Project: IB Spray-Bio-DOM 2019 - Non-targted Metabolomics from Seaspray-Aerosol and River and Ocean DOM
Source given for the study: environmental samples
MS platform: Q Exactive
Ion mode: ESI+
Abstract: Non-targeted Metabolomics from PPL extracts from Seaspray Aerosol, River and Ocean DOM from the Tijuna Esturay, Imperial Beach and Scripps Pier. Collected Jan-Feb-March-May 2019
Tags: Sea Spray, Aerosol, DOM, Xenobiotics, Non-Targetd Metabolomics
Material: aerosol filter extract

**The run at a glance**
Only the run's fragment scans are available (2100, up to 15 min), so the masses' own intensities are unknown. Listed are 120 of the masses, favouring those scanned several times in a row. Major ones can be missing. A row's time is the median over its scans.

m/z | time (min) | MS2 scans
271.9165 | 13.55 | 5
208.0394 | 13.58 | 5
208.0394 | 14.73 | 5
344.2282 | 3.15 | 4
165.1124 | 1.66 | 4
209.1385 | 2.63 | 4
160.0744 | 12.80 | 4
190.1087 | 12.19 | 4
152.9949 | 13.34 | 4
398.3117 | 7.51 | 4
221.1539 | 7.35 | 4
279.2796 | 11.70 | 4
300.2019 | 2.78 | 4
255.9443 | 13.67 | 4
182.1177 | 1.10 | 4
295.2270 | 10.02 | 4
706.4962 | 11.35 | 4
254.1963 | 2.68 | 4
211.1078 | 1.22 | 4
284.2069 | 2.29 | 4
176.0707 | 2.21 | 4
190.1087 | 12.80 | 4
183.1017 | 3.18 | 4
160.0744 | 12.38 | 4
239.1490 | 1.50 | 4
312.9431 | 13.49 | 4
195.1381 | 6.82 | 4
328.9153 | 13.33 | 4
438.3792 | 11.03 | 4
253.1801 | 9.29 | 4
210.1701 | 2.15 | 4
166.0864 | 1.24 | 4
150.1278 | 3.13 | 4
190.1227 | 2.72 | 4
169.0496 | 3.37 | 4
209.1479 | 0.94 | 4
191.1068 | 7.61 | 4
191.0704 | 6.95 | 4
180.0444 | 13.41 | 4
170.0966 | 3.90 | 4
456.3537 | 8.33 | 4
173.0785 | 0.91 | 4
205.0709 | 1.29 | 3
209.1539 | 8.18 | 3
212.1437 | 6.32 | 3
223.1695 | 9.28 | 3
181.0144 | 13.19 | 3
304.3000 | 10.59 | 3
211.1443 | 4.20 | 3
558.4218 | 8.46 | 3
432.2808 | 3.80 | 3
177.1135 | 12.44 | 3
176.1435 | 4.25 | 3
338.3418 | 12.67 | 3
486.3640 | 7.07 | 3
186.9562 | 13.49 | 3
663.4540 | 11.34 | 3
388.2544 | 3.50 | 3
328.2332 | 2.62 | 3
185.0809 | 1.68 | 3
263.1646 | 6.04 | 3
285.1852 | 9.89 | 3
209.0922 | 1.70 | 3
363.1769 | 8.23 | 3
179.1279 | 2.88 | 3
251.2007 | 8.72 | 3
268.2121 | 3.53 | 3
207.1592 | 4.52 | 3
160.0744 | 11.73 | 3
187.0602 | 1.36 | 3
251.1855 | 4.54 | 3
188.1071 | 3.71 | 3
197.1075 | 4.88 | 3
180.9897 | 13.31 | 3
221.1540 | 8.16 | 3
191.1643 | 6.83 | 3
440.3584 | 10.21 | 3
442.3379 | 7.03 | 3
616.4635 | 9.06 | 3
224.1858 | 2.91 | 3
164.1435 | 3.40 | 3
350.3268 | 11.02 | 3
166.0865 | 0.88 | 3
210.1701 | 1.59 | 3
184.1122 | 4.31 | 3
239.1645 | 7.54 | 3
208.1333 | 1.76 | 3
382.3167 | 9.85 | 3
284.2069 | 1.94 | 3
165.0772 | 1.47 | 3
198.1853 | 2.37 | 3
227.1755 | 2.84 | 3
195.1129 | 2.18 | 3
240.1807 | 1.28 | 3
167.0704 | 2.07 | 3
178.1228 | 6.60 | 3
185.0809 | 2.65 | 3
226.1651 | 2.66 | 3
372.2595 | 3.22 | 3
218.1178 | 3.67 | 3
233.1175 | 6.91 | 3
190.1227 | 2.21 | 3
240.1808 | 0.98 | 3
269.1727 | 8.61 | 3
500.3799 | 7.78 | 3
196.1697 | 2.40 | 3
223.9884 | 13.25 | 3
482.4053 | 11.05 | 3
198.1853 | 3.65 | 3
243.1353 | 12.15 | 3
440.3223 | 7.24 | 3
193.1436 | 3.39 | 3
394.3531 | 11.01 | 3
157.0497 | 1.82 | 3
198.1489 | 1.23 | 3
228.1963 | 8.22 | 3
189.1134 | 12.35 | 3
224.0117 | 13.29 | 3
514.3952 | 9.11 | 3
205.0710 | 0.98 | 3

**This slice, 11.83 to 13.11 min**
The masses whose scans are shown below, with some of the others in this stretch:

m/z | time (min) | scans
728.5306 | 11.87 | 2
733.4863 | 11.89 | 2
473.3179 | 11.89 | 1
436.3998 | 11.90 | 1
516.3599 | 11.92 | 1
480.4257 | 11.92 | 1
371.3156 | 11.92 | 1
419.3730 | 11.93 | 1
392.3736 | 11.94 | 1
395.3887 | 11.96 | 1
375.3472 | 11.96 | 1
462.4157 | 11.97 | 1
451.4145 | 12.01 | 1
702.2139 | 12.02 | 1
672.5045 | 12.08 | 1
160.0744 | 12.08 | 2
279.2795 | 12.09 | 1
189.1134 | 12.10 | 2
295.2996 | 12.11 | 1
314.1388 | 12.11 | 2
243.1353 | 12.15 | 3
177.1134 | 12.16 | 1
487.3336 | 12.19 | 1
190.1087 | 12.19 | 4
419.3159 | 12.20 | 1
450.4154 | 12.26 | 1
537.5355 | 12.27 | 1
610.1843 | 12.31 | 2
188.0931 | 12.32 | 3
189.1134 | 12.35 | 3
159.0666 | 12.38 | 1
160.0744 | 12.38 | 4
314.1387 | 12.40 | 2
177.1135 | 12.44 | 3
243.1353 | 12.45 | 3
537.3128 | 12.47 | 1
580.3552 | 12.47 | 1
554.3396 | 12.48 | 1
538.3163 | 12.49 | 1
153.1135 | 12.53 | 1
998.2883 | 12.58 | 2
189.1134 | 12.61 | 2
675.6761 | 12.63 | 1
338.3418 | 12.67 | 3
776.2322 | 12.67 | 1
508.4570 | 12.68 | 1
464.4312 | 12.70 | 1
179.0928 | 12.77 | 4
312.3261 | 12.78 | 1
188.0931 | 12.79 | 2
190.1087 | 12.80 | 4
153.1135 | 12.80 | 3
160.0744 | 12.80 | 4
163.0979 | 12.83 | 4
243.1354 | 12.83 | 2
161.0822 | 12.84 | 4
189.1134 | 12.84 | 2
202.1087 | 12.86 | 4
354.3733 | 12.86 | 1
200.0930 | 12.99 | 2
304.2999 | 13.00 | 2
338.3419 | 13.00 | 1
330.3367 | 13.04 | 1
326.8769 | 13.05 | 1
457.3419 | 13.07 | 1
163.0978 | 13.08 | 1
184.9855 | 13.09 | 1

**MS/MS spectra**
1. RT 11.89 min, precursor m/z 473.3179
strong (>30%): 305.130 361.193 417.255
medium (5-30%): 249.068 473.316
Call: C29H46O3P+; most likely C29H45O3P as [M+H]+. No structure assigned. Class: Benzene and substituted derivatives.
Peak assignments: 249.068: C13H14O3P+ | 305.130: C17H22O3P+ (C12H24 lost) | 361.193: C21H30O3P+ (C8H16 lost) | 417.255: C25H38O3P+ (C4H8 lost) | 473.316: precursor
Possible structures for C29H45O3P [M+H]+ (probability): CC(C)(C)c1ccc(OP(C)(=O)Oc2ccc(C(C)(C)C)cc2C(C)(C)C)c(C(C)(C)C)c1 0.25 | bis(2,4-ditert-butylphenyl) methyl phosphite, COP(Oc1ccc(C(C)(C)C)cc1C(C)(C)C)Oc1ccc(C(C)(C)C)cc1C(C)(C)C 0.14 | Cc1cc(C(C)(C)C)c(OP(O)Oc2ccc(C(C)(C)C)cc2C(C)(C)C)c(C(C)(C)C)c1 0.11 | something else 0.50

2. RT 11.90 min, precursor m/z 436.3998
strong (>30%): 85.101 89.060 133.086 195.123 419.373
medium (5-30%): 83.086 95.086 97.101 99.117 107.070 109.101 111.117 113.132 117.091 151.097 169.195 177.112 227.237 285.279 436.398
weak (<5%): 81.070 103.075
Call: C24H54NO5+; most likely C24H50O5 as [M+NH4]+. No structure assigned.
Peak assignments: 83.086: C6H11+ | 85.101: C6H13+ | 95.086: C7H11+ | 97.101: C7H13+ | 99.117: C7H15+ | 107.070: C4H11O3+ | 109.101: C8H13+ | 111.117: C8H15+ | 113.132: C8H17+ | 117.091: C6H13O2+ | 151.097: C6H15O4+ | 169.195: C12H25+ | 195.123: C8H19O5+ | 227.237: C15H31O+ | 419.373: C24H51O5+ (NH3 lost) | 436.398: precursor
Possible structures for C24H50O5 [M+NH4]+ (probability): 2-[2-[2-(2-hexadecoxyethoxy)ethoxy]ethoxy]ethanol, CCCCCCCCCCCCCCCCOCCOCCOCCOCCO 0.43 | CCCCCCCCCCCCOCC(C)OCC(C)OCC(C)OCC(C)O 0.08 | CCCCCCCCCCCCCCCOCC(C)OCCOCCOCCO (in silico) 0.03 | something else 0.46

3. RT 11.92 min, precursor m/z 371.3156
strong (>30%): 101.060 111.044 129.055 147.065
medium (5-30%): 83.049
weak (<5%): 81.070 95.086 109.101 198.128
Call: Level 3: C22H42O4 | [M+H]+ | Di(2-ethylhexyl) adipate or isomer | C(CC)CC(CC)COC(=O)CCCCC(=O)OCC(CC)CCCC.
Peak assignments: 101.060: C5H9O2+ | 111.044: C6H7O2+ | 129.055: C6H9O3+ | 147.065: C6H11O4+

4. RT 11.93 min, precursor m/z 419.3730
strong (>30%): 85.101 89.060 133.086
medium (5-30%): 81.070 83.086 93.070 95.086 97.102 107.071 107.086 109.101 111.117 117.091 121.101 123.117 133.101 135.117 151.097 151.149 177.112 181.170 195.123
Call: Appears at about the same time as scan 2, and together they fit one molecule, C24H50O5, as [M+NH4]+ there and [M+H]+ here. [M+H]+ of C24H50O5; probably 2-[2-[2-(2-hexadecoxyethoxy)ethoxy]ethoxy]ethanol, CCCCCCCCCCCCCCCCOCCOCCOCCOCCO or a near isomer.
Peak assignments: 81.070: C6H9+ | 83.086: C6H11+ | 85.101: C6H13+ | 93.070: C7H9+ | 95.086: C7H11+ | 97.102: C7H13+ | 107.071: C4H11O3+ | 107.086: C8H11+ | 109.101: C8H13+ | 111.117: C8H15+ | 117.091: C6H13O2+ | 123.117: C9H15+ | 133.101: C10H13+ | 135.117: C10H15+ | 151.097: C6H15O4+ | 151.149: C11H19+ | 195.123: C8H19O5+

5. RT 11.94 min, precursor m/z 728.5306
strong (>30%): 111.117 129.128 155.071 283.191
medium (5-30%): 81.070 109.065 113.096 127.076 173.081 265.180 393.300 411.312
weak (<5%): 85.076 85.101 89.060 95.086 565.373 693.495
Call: Best ion formula, uncertain: C40H74NO10+.
Peak assignments: 81.070: C6H9+ | 109.065: C7H9O+ | 111.117: C8H15+ | 113.096: C7H13O+ | 127.076: C7H11O2+ | 129.128: C8H17O+ | 155.071: C8H11O3+ | 173.081: C8H13O4+ | 265.180: C16H25O3+ | 283.191: C16H27O4+ | 393.300: C24H41O4+

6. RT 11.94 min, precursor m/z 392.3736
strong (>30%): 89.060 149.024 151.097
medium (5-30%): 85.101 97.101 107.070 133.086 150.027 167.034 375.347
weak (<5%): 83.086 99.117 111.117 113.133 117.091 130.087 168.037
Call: C22H50NO4+; most likely C22H46O4 as [M+NH4]+. No structure assigned.
Peak assignments: 85.101: C6H13+ | 97.101: C7H13+ | 107.070: C4H11O3+ | 151.097: C6H15O4+ | 375.347: C22H47O4+ (NH3 lost)
Possible structures for C22H46O4 [M+NH4]+ (probability): 2-[2-(2-hexadecoxyethoxy)ethoxy]ethanol, CCCCCCCCCCCCCCCCOCCOCCOCCO 0.52 | 2-[2-[2-(2-hexyldecoxy)ethoxy]ethoxy]ethanol, CCCCCCCCC(CCCCCC)COCCOCCOCCO 0.04 | CC(C)CCCCCCCCCCCCCOCCOCCOCCO (in silico) 0.03 | something else 0.41

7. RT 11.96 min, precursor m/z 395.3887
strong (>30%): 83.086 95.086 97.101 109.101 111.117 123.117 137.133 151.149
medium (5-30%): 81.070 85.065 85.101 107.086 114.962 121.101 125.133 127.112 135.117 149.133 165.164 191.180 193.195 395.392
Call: Ion formula C26H51O2+; adduct and structure open.
Peak assignments: 81.070: C6H9+ | 83.086: C6H11+ | 85.065: C5H9O+ | 85.101: C6H13+ | 95.086: C7H11+ | 97.101: C7H13+ | 107.086: C8H11+ | 109.101: C8H13+ | 111.117: C8H15+ | 123.117: C9H15+ | 125.133: C9H17+ | 127.112: C8H15O+ | 135.117: C10H15+ | 137.133: C10H17+ | 149.133: C11H17+ | 151.149: C11H19+ | 165.164: C12H21+ | 191.180: C14H23+ | 193.195: C14H25+ | 395.392: precursor

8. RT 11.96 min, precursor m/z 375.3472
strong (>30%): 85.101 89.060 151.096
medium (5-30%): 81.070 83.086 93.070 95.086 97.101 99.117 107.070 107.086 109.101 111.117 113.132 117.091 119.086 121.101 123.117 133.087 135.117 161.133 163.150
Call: Elutes with scan 6, and the two masses fit one molecule, C22H46O4, as [M+NH4]+ there and [M+H]+ here. That would make the ion C22H47O4+.
Peak assignments: 81.070: C6H9+ | 83.086: C6H11+ | 85.101: C6H13+ | 93.070: C7H9+ | 95.086: C7H11+ | 97.101: C7H13+ | 99.117: C7H15+ | 107.070: C4H11O3+ | 107.086: C8H11+ | 109.101: C8H13+ | 111.117: C8H15+ | 113.132: C8H17+ | 117.091: C6H13O2+ | 119.086: C9H11+ | 123.117: C9H15+ | 135.117: C10H15+ | 151.096: C6H15O4+ | 161.133: C12H17+
Possible structures for C22H46O4 [M+H]+ (probability): 2-[2-(2-hexadecoxyethoxy)ethoxy]ethanol, CCCCCCCCCCCCCCCCOCCOCCOCCO 0.46 | something else 0.54

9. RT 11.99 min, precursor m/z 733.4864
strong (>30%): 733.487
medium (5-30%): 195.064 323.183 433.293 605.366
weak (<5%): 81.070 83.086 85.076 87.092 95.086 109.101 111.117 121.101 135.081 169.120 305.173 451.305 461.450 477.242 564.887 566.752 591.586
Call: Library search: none. No confident formula. Low-mass fragments fit 135.081 C9H11O+, 109.101 C8H13+, 95.086 C7H11+, 87.092 C4H11N2+, 85.076 C4H9N2+, 83.086 C6H11+, 81.070 C6H9+.

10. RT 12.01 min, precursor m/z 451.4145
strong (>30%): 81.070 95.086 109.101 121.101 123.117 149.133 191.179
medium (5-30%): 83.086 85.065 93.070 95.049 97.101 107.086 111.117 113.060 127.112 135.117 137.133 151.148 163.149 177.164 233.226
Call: Best ion formula, uncertain: C29H55O3+.
Peak assignments: 81.070: C6H9+ | 83.086: C6H11+ | 85.065: C5H9O+ | 93.070: C7H9+ | 95.049: C6H7O+ | 95.086: C7H11+ | 97.101: C7H13+ | 107.086: C8H11+ | 109.101: C8H13+ | 111.117: C8H15+ | 113.060: C6H9O2+ | 123.117: C9H15+ | 127.112: C8H15O+ | 135.117: C10H15+ | 137.133: C10H17+ | 149.133: C11H17+ | 151.148: C11H19+ | 163.149: C12H19+ | 177.164: C13H21+ | 191.179: C14H23+ | 233.226: C17H29+

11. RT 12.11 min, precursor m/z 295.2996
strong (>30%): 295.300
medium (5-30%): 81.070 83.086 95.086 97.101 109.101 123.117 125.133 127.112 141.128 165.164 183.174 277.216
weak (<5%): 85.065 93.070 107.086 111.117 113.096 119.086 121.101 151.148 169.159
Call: Ion formula C20H39O+; adduct and structure open.
Peak assignments: 81.070: C6H9+ | 83.086: C6H11+ | 85.065: C5H9O+ | 93.070: C7H9+ | 95.086: C7H11+ | 97.101: C7H13+ (C13H26O lost) | 107.086: C8H11+ | 109.101: C8H13+ (C12H26O lost) | 111.117: C8H15+ (C12H24O lost) | 113.096: C7H13O+ (C13H26 lost) | 123.117: C9H15+ (C11H24O lost) | 125.133: C9H17+ (C11H22O lost) | 127.112: C8H15O+ (C12H24 lost) | 141.128: C9H17O+ (C11H22 lost) | 151.148: C11H19+ (C9H20O lost) | 165.164: C12H21+ (C8H18O lost) | 169.159: C11H21O+ (C9H18 lost) | 183.174: C12H23O+ (C8H16 lost) | 295.300: precursor

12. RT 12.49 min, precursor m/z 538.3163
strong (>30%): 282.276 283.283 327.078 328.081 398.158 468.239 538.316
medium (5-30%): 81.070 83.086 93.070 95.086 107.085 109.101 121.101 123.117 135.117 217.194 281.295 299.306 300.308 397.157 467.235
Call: Best ion formula, uncertain: C33H46O4P+. The selected precursor is its M+1 isotope peak.

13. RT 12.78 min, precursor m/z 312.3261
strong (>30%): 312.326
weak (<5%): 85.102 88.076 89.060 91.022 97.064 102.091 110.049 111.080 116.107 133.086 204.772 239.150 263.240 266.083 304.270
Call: C20H42NO+; most likely C20H41NO as [M+H]+. No structure assigned.

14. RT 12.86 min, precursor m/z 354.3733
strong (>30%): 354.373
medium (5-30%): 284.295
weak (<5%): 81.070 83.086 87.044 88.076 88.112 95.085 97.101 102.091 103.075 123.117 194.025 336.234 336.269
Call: C23H48NO+; most likely C23H47NO as [M+H]+. No structure assigned.
Peak assignments: 88.076: C4H10NO+ | 95.085: C7H11+ | 102.091: C5H12NO+ | 284.295: C18H38NO+ (C5H10 lost) | 354.373: precursor
Possible structures for C23H47NO [M+H]+ (probability): CCCCCCCCCCCCCCCCCC(=O)NCC(C)CC (in silico) 0.06 | amylamine-C18:0, CCCCCCCCCCCCCCCCCC(=O)NCCCCC 0.03 | N-(3-methylbutyl)octadecanamide, CCCCCCCCCCCCCCCCCC(=O)NCCC(C)C 0.03 | something else 0.88

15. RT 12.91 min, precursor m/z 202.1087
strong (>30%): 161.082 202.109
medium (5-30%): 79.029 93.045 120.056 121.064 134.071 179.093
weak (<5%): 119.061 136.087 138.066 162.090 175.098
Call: Ion formula C10H12N5+; adduct and structure open.
Peak assignments: 79.029: C4H3N2+ (C6H9N3 lost) | 93.045: C5H5N2+ (C5H7N3 lost) | 120.056: C6H6N3+ (C4H6N2 lost) | 134.071: C7H8N3+ (C3H4N2 lost) | 161.082: C8H9N4+ (C2H3N lost) | 175.098: C9H11N4+ (HCN lost) | 202.109: precursor

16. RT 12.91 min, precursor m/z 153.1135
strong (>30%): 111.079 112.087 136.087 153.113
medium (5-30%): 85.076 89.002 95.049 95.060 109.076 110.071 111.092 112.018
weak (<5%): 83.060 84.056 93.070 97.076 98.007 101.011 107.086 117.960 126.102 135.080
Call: Ion formula C7H13N4+; adduct and structure open.
Peak assignments: 85.076: C4H9N2+ (C3H4N2 lost) | 95.060: C5H7N2+ (C2H6N2 lost) | 109.076: C6H9N2+ (CH4N2 lost) | 110.071: C5H8N3+ (C2H5N lost) | 111.092: C6H11N2+ (CH2N2 lost) | 112.087: C5H10N3+ (C2H3N lost) | 136.087: C7H10N3+ (NH3 lost) | 153.113: precursor

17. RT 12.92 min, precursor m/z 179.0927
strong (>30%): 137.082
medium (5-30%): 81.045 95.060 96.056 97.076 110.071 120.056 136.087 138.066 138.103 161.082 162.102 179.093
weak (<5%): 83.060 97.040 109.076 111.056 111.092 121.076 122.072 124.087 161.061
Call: Ion formula C8H11N4O+; adduct and structure open.
Peak assignments: 81.045: C4H5N2+ (C4H6N2O lost) | 95.060: C5H7N2+ (C3H4N2O lost) | 96.056: C4H6N3+ (C4H5NO lost) | 97.040: C4H5N2O+ (C4H6N2 lost) | 97.076: C5H9N2+ (C3H2N2O lost) | 110.071: C5H8N3+ (C3H3NO lost) | 111.056: C5H7N2O+ (C3H4N2 lost) | 120.056: C6H6N3+ (C2H5NO lost) | 136.087: C7H10N3+ (HNCO lost) | 137.082: C6H9N4+ (C2H2O lost) | 138.066: C6H8N3O+ (C2H3N lost) | 161.082: C8H9N4+ (H2O lost) | 179.093: precursor

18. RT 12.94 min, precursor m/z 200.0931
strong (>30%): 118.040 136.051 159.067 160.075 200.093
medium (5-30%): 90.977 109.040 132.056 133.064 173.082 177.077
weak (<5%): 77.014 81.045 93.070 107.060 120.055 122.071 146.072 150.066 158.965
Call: Ion formula C10H10N5+; adduct and structure open.
Peak assignments: 118.040: C6H4N3+ (C4H6N2 lost) | 132.056: C7H6N3+ (C3H4N2 lost) | 133.064: C7H7N3+• | 159.067: C8H7N4+ (C2H3N lost) | 160.075: C8H8N4+• | 173.082: C9H9N4+ (HCN lost) | 200.093: precursor

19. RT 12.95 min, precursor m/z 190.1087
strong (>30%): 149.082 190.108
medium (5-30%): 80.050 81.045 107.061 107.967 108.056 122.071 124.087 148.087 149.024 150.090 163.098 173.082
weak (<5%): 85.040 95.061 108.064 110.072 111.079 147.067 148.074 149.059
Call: Ion formula C9H12N5+; adduct and structure open.
Peak assignments: 80.050: C5H6N+ (C4H6N4 lost) | 81.045: C4H5N2+ (C5H7N3 lost) | 107.061: C6H7N2+ (C3H5N3 lost) | 108.056: C5H6N3+ (C4H6N2 lost) | 122.071: C6H8N3+ (C3H4N2 lost) | 124.087: C6H10N3+ (C3H2N2 lost) | 148.087: C8H10N3+ (CH2N2 lost) | 149.082: C7H9N4+ (C2H3N lost) | 163.098: C8H11N4+ (HCN lost) | 173.082: C9H9N4+ (NH3 lost) | 190.108: precursor

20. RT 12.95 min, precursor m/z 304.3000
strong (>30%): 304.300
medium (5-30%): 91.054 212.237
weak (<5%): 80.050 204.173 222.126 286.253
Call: Ion formula C21H38N+; adduct and structure open.
Peak assignments: 91.054: C7H7+ | 212.237: C14H30N+ (C7H8 lost) | 304.300: precursor

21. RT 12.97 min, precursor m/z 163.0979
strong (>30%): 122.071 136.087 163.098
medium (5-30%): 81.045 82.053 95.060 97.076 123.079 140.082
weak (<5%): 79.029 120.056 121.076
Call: Ion formula C8H11N4+; adduct and structure open.
Peak assignments: 81.045: C4H5N2+ (C4H6N2 lost) | 95.060: C5H7N2+ (C3H4N2 lost) | 97.076: C5H9N2+ (C3H2N2 lost) | 122.071: C6H8N3+ (C2H3N lost) | 123.079: C6H9N3+• | 136.087: C7H10N3+ (HCN lost) | 163.098: precursor

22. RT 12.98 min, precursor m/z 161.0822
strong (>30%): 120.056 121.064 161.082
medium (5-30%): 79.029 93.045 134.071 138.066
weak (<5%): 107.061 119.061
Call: Ion formula C8H9N4+; adduct and structure open.
Peak assignments: 79.029: C4H3N2+ (C4H6N2 lost) | 93.045: C5H5N2+ (C3H4N2 lost) | 120.056: C6H6N3+ (C2H3N lost) | 121.064: C6H7N3+• | 134.071: C7H8N3+ (HCN lost) | 161.082: precursor

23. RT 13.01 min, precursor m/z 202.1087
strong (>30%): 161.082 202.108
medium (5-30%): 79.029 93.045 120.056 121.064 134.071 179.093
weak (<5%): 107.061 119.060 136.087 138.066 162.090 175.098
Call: Ion formula C10H12N5+; adduct and structure open.
Peak assignments: 79.029: C4H3N2+ (C6H9N3 lost) | 93.045: C5H5N2+ (C5H7N3 lost) | 120.056: C6H6N3+ (C4H6N2 lost) | 134.071: C7H8N3+ (C3H4N2 lost) | 161.082: C8H9N4+ (C2H3N lost) | 175.098: C9H11N4+ (HCN lost) | 202.108: precursor

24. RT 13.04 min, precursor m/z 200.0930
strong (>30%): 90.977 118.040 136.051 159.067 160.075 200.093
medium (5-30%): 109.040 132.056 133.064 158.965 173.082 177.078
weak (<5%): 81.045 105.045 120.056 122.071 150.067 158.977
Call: Ion formula C10H10N5+; adduct and structure open.
Peak assignments: 118.040: C6H4N3+ (C4H6N2 lost) | 132.056: C7H6N3+ (C3H4N2 lost) | 159.067: C8H7N4+ (C2H3N lost) | 160.075: C8H8N4+• | 173.082: C9H9N4+ (HCN lost) | 200.093: precursor

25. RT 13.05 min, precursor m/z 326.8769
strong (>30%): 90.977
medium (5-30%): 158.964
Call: Likely salt cluster ion: C2H6O6Cl2Na4K+.

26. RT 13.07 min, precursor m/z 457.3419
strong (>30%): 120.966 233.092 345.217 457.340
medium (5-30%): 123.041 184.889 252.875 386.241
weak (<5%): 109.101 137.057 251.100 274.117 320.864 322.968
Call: [M+Na]+ of C24H51O4P, probably Tris(2-ethylhexyl)phosphate, CCCCC(CC)COP(=O)(OCC(CC)CCCC)OCC(CC)CCCC.
Peak assignments: 233.092: C8H19NaO4P+ | 345.217: C16H35NaO4P+ (C8H16 lost) | 457.340: precursor
Possible structures for C24H51O4P [M+Na]+ (probability): Tris(2-ethylhexyl)phosphate, CCCCC(CC)COP(=O)(OCC(CC)CCCC)OCC(CC)CCCC 0.84 | trioctyl phosphate, CCCCCCCCOP(=O)(OCCCCCCCC)OCCCCCCCC 0.05 | something else 0.11

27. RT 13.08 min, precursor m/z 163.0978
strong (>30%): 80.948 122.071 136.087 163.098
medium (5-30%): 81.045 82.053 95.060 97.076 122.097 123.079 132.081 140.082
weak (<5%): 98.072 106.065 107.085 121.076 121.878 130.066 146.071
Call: Ion formula C8H11N4+; adduct and structure open.
Peak assignments: 81.045: C4H5N2+ (C4H6N2 lost) | 95.060: C5H7N2+ (C3H4N2 lost) | 97.076: C5H9N2+ (C3H2N2 lost) | 122.071: C6H8N3+ (C2H3N lost) | 123.079: C6H9N3+• | 136.087: C7H10N3+ (HCN lost) | 163.098: precursor

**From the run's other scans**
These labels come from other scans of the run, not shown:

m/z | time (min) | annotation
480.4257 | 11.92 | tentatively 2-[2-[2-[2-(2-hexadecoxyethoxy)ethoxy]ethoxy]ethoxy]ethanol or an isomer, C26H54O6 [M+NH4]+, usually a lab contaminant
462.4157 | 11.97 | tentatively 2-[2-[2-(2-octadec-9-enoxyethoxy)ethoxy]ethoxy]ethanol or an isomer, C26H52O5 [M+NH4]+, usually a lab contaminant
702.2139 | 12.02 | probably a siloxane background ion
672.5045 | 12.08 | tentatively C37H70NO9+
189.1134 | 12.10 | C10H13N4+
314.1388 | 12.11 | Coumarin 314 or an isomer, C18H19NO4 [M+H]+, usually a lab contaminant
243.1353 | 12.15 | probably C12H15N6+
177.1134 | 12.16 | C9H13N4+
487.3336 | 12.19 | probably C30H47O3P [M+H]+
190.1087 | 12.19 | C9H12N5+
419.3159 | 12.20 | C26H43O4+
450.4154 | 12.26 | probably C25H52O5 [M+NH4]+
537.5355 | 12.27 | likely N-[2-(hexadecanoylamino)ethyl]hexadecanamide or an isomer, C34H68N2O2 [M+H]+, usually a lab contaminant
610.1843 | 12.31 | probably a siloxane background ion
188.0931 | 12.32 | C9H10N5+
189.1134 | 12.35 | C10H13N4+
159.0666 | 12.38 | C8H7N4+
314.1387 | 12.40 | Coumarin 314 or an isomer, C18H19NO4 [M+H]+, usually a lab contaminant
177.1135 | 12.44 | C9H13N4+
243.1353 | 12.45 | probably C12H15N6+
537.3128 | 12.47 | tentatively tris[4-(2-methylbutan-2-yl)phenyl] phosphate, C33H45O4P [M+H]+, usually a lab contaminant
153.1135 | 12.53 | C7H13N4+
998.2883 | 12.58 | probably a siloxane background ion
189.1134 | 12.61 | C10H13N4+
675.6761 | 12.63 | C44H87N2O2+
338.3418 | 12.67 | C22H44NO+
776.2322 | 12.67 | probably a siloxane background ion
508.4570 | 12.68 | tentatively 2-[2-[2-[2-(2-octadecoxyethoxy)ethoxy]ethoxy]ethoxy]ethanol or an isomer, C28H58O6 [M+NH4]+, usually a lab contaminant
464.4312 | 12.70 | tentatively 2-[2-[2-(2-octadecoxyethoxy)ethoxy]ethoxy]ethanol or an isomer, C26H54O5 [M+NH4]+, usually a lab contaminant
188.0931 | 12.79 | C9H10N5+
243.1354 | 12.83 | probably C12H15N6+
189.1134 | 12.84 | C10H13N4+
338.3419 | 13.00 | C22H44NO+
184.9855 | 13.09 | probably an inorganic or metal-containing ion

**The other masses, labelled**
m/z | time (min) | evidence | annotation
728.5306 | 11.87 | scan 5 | tentatively C40H74NO10+
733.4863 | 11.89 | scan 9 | unlabelled
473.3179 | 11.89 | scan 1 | probably C29H45O3P [M+H]+
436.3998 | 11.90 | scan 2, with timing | probably [M+NH4]+ of the molecule that gives 419.3730 (C24H50O5), usually a lab contaminant
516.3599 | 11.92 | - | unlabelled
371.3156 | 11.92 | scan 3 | tentatively Di(2-ethylhexyl) adipate or an isomer, C22H42O4 [M+H]+, usually a lab contaminant
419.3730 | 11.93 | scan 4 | likely 2-[2-[2-(2-hexadecoxyethoxy)ethoxy]ethoxy]ethanol or an isomer, C24H50O5 [M+H]+, usually a lab contaminant
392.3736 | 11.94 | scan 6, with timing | probably [M+NH4]+ of the molecule that gives 375.3472 (C22H46O4)
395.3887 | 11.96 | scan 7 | C26H51O2+
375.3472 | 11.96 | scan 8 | probably C22H46O4 [M+H]+
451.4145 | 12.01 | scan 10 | tentatively C29H55O3+
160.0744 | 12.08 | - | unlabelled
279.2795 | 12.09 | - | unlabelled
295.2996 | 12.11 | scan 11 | C20H39O+
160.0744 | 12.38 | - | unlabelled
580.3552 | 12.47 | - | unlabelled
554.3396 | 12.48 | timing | probably [M+NH4]+ of the molecule that gives 537.3128 (tentatively tris[4-(2-methylbutan-2-yl)phenyl] phosphate), usually a lab contaminant
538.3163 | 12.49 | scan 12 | perhaps an isotope peak of C33H46O4P+
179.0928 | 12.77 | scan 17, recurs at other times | C8H11N4O+ (perhaps background, or a peak's tail)
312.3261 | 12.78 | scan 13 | probably C20H41NO [M+H]+
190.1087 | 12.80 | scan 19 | C9H12N5+
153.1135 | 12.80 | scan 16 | C7H13N4+
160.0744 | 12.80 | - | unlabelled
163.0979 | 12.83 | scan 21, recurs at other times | C8H11N4+ (perhaps background, or a peak's tail)
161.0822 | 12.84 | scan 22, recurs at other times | C8H9N4+ (perhaps background, or a peak's tail)
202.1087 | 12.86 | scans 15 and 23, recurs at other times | C10H12N5+ (perhaps background, or a peak's tail)
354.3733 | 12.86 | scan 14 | probably C23H47NO [M+H]+
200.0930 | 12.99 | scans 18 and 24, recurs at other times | C10H10N5+ (perhaps background, or a peak's tail)
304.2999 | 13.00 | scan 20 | C21H38N+
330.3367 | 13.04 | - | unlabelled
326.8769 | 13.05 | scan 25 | probably a salt cluster ion
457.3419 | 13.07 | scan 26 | likely Tris(2-ethylhexyl)phosphate, C24H51O4P [M+Na]+, usually a lab contaminant
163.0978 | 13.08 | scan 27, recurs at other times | C8H11N4+ (perhaps background, or a peak's tail)

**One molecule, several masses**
- At 11.93 min, 2 masses probably come from one molecule, likely 2-[2-[2-(2-hexadecoxyethoxy)ethoxy]ethoxy]ethanol or an isomer (C24H50O5), usually a lab contaminant: 419.3730 [M+H]+ and 436.3998 [M+NH4]+.
- At 11.96 min, 2 masses probably come from one molecule, C22H46O4: 375.3472 [M+H]+ and 392.3736 [M+NH4]+.
- At 12.47 min, 2 masses probably come from one molecule, tentatively tris[4-(2-methylbutan-2-yl)phenyl] phosphate (C33H45O4P), usually a lab contaminant: 537.3128 [M+H]+ and 554.3396 [M+NH4]+.